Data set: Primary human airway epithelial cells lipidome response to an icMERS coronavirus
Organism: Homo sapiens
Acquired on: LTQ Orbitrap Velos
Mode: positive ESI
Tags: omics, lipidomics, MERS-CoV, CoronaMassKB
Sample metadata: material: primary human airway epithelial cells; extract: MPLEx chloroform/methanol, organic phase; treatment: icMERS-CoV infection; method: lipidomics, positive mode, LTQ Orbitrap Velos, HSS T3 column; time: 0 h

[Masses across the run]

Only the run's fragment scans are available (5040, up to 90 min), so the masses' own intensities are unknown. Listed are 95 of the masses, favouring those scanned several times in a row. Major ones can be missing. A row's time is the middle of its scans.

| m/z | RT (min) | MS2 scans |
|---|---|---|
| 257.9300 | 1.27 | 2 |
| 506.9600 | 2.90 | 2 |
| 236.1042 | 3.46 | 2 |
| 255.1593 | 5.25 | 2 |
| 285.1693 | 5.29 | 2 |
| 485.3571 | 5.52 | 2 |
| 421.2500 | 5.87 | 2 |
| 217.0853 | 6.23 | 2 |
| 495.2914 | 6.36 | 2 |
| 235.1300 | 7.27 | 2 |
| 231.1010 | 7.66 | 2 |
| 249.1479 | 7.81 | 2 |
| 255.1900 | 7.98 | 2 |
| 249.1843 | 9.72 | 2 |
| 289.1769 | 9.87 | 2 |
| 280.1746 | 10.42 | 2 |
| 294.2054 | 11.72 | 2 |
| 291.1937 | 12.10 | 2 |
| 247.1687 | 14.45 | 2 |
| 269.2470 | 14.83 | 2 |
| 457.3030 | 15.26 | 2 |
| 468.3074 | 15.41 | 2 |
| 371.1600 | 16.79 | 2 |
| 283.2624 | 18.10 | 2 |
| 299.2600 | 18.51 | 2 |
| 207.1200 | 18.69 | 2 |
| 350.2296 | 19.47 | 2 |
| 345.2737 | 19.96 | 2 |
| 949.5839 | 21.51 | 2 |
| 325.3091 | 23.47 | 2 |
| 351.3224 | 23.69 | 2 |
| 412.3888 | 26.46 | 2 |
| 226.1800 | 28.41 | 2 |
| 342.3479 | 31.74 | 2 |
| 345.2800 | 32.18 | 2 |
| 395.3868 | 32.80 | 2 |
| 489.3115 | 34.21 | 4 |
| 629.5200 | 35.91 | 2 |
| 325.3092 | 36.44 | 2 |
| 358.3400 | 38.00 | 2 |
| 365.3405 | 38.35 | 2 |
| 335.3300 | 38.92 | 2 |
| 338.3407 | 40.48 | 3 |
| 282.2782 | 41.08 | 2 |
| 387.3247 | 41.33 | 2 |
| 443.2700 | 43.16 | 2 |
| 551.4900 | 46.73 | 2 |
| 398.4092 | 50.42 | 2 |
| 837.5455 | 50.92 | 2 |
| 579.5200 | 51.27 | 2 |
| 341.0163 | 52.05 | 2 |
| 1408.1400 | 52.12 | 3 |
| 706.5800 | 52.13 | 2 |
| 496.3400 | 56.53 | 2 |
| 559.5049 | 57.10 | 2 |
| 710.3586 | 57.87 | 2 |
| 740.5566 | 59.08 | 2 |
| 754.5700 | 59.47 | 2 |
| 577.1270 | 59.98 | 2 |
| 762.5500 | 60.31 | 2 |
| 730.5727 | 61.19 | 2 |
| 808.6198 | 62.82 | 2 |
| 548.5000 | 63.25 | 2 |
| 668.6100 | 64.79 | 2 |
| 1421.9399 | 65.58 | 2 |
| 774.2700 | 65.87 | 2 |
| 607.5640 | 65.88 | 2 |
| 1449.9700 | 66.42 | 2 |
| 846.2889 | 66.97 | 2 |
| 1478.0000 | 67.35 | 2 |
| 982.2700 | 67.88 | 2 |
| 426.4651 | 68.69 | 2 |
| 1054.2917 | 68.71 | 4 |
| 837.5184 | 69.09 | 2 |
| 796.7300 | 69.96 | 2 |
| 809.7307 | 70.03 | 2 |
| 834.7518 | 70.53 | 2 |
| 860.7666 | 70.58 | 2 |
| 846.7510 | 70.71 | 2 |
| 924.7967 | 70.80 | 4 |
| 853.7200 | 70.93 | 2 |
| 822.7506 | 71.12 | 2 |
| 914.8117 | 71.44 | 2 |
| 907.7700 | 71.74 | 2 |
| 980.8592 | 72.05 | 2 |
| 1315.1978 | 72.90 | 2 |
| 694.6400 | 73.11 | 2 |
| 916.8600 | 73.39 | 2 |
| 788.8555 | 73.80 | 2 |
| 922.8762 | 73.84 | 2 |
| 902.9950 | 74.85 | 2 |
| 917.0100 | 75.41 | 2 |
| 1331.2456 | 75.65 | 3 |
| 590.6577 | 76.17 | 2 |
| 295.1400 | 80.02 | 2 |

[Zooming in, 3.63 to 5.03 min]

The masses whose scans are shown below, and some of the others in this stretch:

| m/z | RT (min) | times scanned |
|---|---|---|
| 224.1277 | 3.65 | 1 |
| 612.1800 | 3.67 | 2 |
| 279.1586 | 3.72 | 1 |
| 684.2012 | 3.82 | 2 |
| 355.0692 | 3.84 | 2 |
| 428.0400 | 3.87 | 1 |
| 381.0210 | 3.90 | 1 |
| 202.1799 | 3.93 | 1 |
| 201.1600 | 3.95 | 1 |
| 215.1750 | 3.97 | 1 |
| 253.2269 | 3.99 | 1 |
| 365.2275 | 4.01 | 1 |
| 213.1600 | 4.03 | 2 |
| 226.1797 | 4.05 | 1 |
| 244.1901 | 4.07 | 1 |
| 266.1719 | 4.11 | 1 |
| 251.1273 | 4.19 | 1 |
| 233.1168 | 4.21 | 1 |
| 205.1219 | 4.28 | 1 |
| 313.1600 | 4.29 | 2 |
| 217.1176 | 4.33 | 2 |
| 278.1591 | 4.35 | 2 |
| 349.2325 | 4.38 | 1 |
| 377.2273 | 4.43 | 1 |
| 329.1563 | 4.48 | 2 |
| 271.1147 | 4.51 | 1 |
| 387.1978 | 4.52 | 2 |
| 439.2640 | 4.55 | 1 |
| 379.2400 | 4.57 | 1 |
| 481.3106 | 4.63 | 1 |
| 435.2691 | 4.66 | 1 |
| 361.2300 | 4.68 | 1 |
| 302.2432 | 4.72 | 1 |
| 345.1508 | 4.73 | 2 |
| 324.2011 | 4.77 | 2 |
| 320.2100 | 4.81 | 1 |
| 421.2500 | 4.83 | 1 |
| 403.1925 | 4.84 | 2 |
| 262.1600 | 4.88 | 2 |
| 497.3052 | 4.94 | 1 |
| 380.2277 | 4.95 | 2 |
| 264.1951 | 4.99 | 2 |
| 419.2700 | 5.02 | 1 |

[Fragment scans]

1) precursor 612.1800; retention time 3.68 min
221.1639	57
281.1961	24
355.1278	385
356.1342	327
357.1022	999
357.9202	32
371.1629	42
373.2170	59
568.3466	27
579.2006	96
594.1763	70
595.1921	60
Candidate ion formulas, none certain: C29H30N3O12+ 0.13.

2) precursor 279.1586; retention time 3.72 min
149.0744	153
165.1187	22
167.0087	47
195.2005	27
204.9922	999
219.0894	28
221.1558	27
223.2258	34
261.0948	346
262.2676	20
Tentative composition C16H23O4+. A better scan would help confirm this. Some main peaks are unassigned, so the spectrum may be mixed.

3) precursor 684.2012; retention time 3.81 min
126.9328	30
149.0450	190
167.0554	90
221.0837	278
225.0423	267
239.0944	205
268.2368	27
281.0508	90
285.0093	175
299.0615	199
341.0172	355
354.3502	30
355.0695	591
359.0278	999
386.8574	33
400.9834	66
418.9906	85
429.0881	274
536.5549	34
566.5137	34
Reads as siloxane background ion. Confidence 0.95.

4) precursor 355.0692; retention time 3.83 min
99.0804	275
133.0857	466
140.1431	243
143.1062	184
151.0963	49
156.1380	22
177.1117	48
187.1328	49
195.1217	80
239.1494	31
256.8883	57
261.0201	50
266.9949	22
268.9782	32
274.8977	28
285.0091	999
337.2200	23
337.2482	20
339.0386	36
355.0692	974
Reads as siloxane background ion. Confidence 0.95.

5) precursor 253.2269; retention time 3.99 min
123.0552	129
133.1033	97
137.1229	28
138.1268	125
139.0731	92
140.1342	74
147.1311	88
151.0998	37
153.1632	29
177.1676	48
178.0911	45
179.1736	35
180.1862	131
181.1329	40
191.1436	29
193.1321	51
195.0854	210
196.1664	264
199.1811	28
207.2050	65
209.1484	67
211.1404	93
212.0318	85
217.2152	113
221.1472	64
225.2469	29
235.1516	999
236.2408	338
Fragments with one fitting formula: 138.1268 C9H16N+.

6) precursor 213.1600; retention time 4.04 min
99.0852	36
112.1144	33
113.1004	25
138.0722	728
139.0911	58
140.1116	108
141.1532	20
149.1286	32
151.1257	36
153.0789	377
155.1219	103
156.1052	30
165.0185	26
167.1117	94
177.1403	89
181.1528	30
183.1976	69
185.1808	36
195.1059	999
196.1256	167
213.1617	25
Tentative composition C11H21N2O2+. A better scan would help confirm this. Some main peaks are unassigned, so the spectrum may be mixed.

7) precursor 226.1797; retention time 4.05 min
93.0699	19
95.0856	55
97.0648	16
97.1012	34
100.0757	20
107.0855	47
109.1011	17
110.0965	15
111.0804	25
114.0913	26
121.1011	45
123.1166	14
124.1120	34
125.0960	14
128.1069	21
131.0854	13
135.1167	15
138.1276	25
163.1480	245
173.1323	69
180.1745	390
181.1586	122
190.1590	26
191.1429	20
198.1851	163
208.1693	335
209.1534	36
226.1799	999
Ion formula C13H24NO2+; adduct and structure open. Confidence 1.00.

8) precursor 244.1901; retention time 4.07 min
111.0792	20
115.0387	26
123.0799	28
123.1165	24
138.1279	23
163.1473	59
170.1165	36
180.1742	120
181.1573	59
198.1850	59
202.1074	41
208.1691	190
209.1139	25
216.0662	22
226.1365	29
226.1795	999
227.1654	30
Peaks explained: 226.1795 C13H24NO2+, 208.1691 C13H22NO+. Ion C13H26NO3+, likely [M+H]+ of C13H25NO3; structure open. Confidence 0.95.
Candidates for C13H25NO3 [M+H]+, with the chance of each: 13-amino-13-oxotridecanoic acid, NC(=O)CCCCCCCCCCCC(=O)O (in silico) 0.08; N-Undecanoylglycine, CCCCCCCCCCC(=O)NCC(=O)O 0.05; NCCCC(=O)CCCCCCCCC(=O)O (in silico) 0.04; not listed 0.83

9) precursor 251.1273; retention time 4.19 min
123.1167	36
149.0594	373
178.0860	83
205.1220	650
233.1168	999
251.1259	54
Ion C14H19O4+, likely [M+H]+ of C14H18O4; structure open. Confidence 0.99.
Candidates for C14H18O4 [M+H]+, with the chance of each: 5-(4-ethoxyphenyl)-3-methyl-5-oxopentanoic acid, CCOc1ccc(C(=O)CC(C)CC(=O)O)cc1 0.22; 6-(4-ethoxyphenyl)-6-oxohexanoic acid, CCOc1ccc(C(=O)CCCCC(=O)O)cc1 0.17; not listed 0.61

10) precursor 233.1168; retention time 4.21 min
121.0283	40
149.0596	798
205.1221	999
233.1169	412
Appears at about the same time as scan 9, and together they fit one molecule, C14H18O4, as [M+H]+ there and [M+H-H2O]+ here. The ion is then C14H17O3+.

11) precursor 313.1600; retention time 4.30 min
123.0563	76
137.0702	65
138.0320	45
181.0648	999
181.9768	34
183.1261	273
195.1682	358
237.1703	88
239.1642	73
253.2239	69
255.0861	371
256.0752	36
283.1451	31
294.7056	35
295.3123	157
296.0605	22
Tentative composition C14H26NaO6+. A better scan would help confirm this. Some main peaks are unassigned, so the spectrum may be mixed.

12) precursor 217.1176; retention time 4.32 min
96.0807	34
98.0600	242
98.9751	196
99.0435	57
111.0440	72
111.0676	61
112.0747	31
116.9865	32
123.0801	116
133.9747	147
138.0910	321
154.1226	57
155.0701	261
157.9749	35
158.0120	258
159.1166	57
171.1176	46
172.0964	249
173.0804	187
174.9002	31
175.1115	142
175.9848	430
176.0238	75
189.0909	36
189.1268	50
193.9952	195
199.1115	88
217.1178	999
Losses from the precursor: CH3NO to 172.0964. Ion formula C9H17N2O4+; adduct and structure open.

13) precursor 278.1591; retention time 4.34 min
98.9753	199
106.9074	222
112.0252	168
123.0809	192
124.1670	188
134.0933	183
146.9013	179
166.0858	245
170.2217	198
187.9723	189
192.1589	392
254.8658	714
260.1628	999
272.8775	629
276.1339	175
Losses from the precursor: C3H2O3 to 192.1589. Fragments with one fitting formula: 123.0809 C8H11O+.

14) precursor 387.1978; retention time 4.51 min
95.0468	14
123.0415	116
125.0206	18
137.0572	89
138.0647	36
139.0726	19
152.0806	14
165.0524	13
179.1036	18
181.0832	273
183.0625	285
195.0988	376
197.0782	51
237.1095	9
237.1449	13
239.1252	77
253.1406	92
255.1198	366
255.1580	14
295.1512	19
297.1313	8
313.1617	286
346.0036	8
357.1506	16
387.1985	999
Ion C17H32NaO8+, likely [M+Na]+ of C17H32O8; structure open. Confidence 0.86.

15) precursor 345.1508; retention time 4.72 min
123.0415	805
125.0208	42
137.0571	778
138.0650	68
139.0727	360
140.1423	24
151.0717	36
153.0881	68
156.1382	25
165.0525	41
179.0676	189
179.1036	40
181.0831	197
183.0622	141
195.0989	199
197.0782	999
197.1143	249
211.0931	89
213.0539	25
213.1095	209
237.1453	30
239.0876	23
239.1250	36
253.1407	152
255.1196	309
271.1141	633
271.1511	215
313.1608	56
Losses from the precursor: C2H2O3 to 271.1511, C5H8O4 to 213.1095. Fragments: 197.0782 C8H14NaO4+, 123.0415 C5H8NaO2+. Ion C14H26NaO8+, likely [M+Na]+ of C14H26O8; structure open. Confidence 0.77.

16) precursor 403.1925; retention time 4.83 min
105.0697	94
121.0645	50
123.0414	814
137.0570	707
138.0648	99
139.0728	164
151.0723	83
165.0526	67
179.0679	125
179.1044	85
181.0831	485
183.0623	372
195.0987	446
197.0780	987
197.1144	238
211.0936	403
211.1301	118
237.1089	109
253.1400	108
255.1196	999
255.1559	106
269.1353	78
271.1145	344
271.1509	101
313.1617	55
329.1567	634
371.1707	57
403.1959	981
Losses from the precursor: C5H8O4 to 271.1509. Fragments with one fitting formula: 105.0697 C8H9+.

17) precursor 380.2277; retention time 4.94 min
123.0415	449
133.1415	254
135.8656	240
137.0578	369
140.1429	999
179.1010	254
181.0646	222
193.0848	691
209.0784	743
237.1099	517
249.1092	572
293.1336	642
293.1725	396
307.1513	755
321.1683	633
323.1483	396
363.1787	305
Fragments with one fitting formula: 140.1429 C9H18N+.

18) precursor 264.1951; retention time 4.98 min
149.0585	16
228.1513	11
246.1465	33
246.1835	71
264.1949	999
Tentative composition C16H26NO2+.

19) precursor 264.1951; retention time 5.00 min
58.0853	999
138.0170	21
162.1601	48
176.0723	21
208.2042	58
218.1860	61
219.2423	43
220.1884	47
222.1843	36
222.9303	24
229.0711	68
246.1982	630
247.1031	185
Tentative composition C16H26NO2+. A better scan would help confirm this. Some main peaks are unassigned, so the spectrum may be mixed.

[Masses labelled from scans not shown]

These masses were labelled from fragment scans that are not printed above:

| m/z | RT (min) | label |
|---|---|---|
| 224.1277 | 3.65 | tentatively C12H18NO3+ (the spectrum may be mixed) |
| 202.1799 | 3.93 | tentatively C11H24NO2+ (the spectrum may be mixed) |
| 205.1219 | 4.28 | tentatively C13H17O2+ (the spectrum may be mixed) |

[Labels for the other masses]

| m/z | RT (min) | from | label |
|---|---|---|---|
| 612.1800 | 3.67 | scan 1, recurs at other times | unknown (perhaps background, or a peak's tail) |
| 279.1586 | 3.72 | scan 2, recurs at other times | tentatively C16H23O4+ (the spectrum may be mixed) (perhaps background, or a peak's tail) |
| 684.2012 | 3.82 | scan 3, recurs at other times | probably a siloxane background ion (perhaps background, or a peak's tail) |
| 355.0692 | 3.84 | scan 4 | probably a siloxane background ion |
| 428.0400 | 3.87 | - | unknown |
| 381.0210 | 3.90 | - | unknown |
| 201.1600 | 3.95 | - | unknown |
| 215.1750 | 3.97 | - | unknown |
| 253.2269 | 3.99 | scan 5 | unknown |
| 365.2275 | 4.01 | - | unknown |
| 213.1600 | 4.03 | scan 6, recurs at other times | tentatively C11H21N2O2+ (the spectrum may be mixed) (perhaps background, or a peak's tail) |
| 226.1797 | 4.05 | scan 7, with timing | probably [M+H-H2O]+ of the molecule that gives 244.1901 (C13H25NO3) |
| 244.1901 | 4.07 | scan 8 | probably C13H25NO3 [M+H]+ |
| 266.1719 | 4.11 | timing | probably [M+Na]+ of the molecule that gives 244.1901 (C13H25NO3) |
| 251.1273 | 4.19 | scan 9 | probably C14H18O4 [M+H]+ |
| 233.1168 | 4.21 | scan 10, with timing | probably [M+H-H2O]+ of the molecule that gives 251.1273 (C14H18O4) |
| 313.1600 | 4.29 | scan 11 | tentatively C14H26NaO6+ (the spectrum may be mixed) |
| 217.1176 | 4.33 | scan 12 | probably C9H17N2O4+ |
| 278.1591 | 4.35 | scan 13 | unknown |
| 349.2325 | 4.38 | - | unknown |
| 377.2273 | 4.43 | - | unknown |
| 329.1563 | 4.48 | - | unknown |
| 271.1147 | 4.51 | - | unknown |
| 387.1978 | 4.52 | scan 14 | probably C17H32O8 [M+Na]+ |
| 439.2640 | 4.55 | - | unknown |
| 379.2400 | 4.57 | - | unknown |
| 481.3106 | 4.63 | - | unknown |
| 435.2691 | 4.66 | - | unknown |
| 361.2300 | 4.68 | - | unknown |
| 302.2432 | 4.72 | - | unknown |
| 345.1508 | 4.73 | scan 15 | probably C14H26O8 [M+Na]+ |
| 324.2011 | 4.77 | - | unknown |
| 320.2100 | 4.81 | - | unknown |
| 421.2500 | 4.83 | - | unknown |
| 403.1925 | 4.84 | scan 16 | unknown |
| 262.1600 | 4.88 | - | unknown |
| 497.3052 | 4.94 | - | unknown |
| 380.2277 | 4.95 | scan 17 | unknown |
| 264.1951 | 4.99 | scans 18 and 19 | tentatively C16H26NO2+ |
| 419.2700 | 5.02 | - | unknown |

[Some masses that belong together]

- At 4.07 min, 3 masses probably come from one molecule, C13H25NO3: 244.1901 [M+H]+, 266.1719 [M+Na]+ and 226.1797 [M+H-H2O]+.
- At 4.19 min, 2 masses probably come from one molecule, C14H18O4: 251.1273 [M+H]+ and 233.1168 [M+H-H2O]+.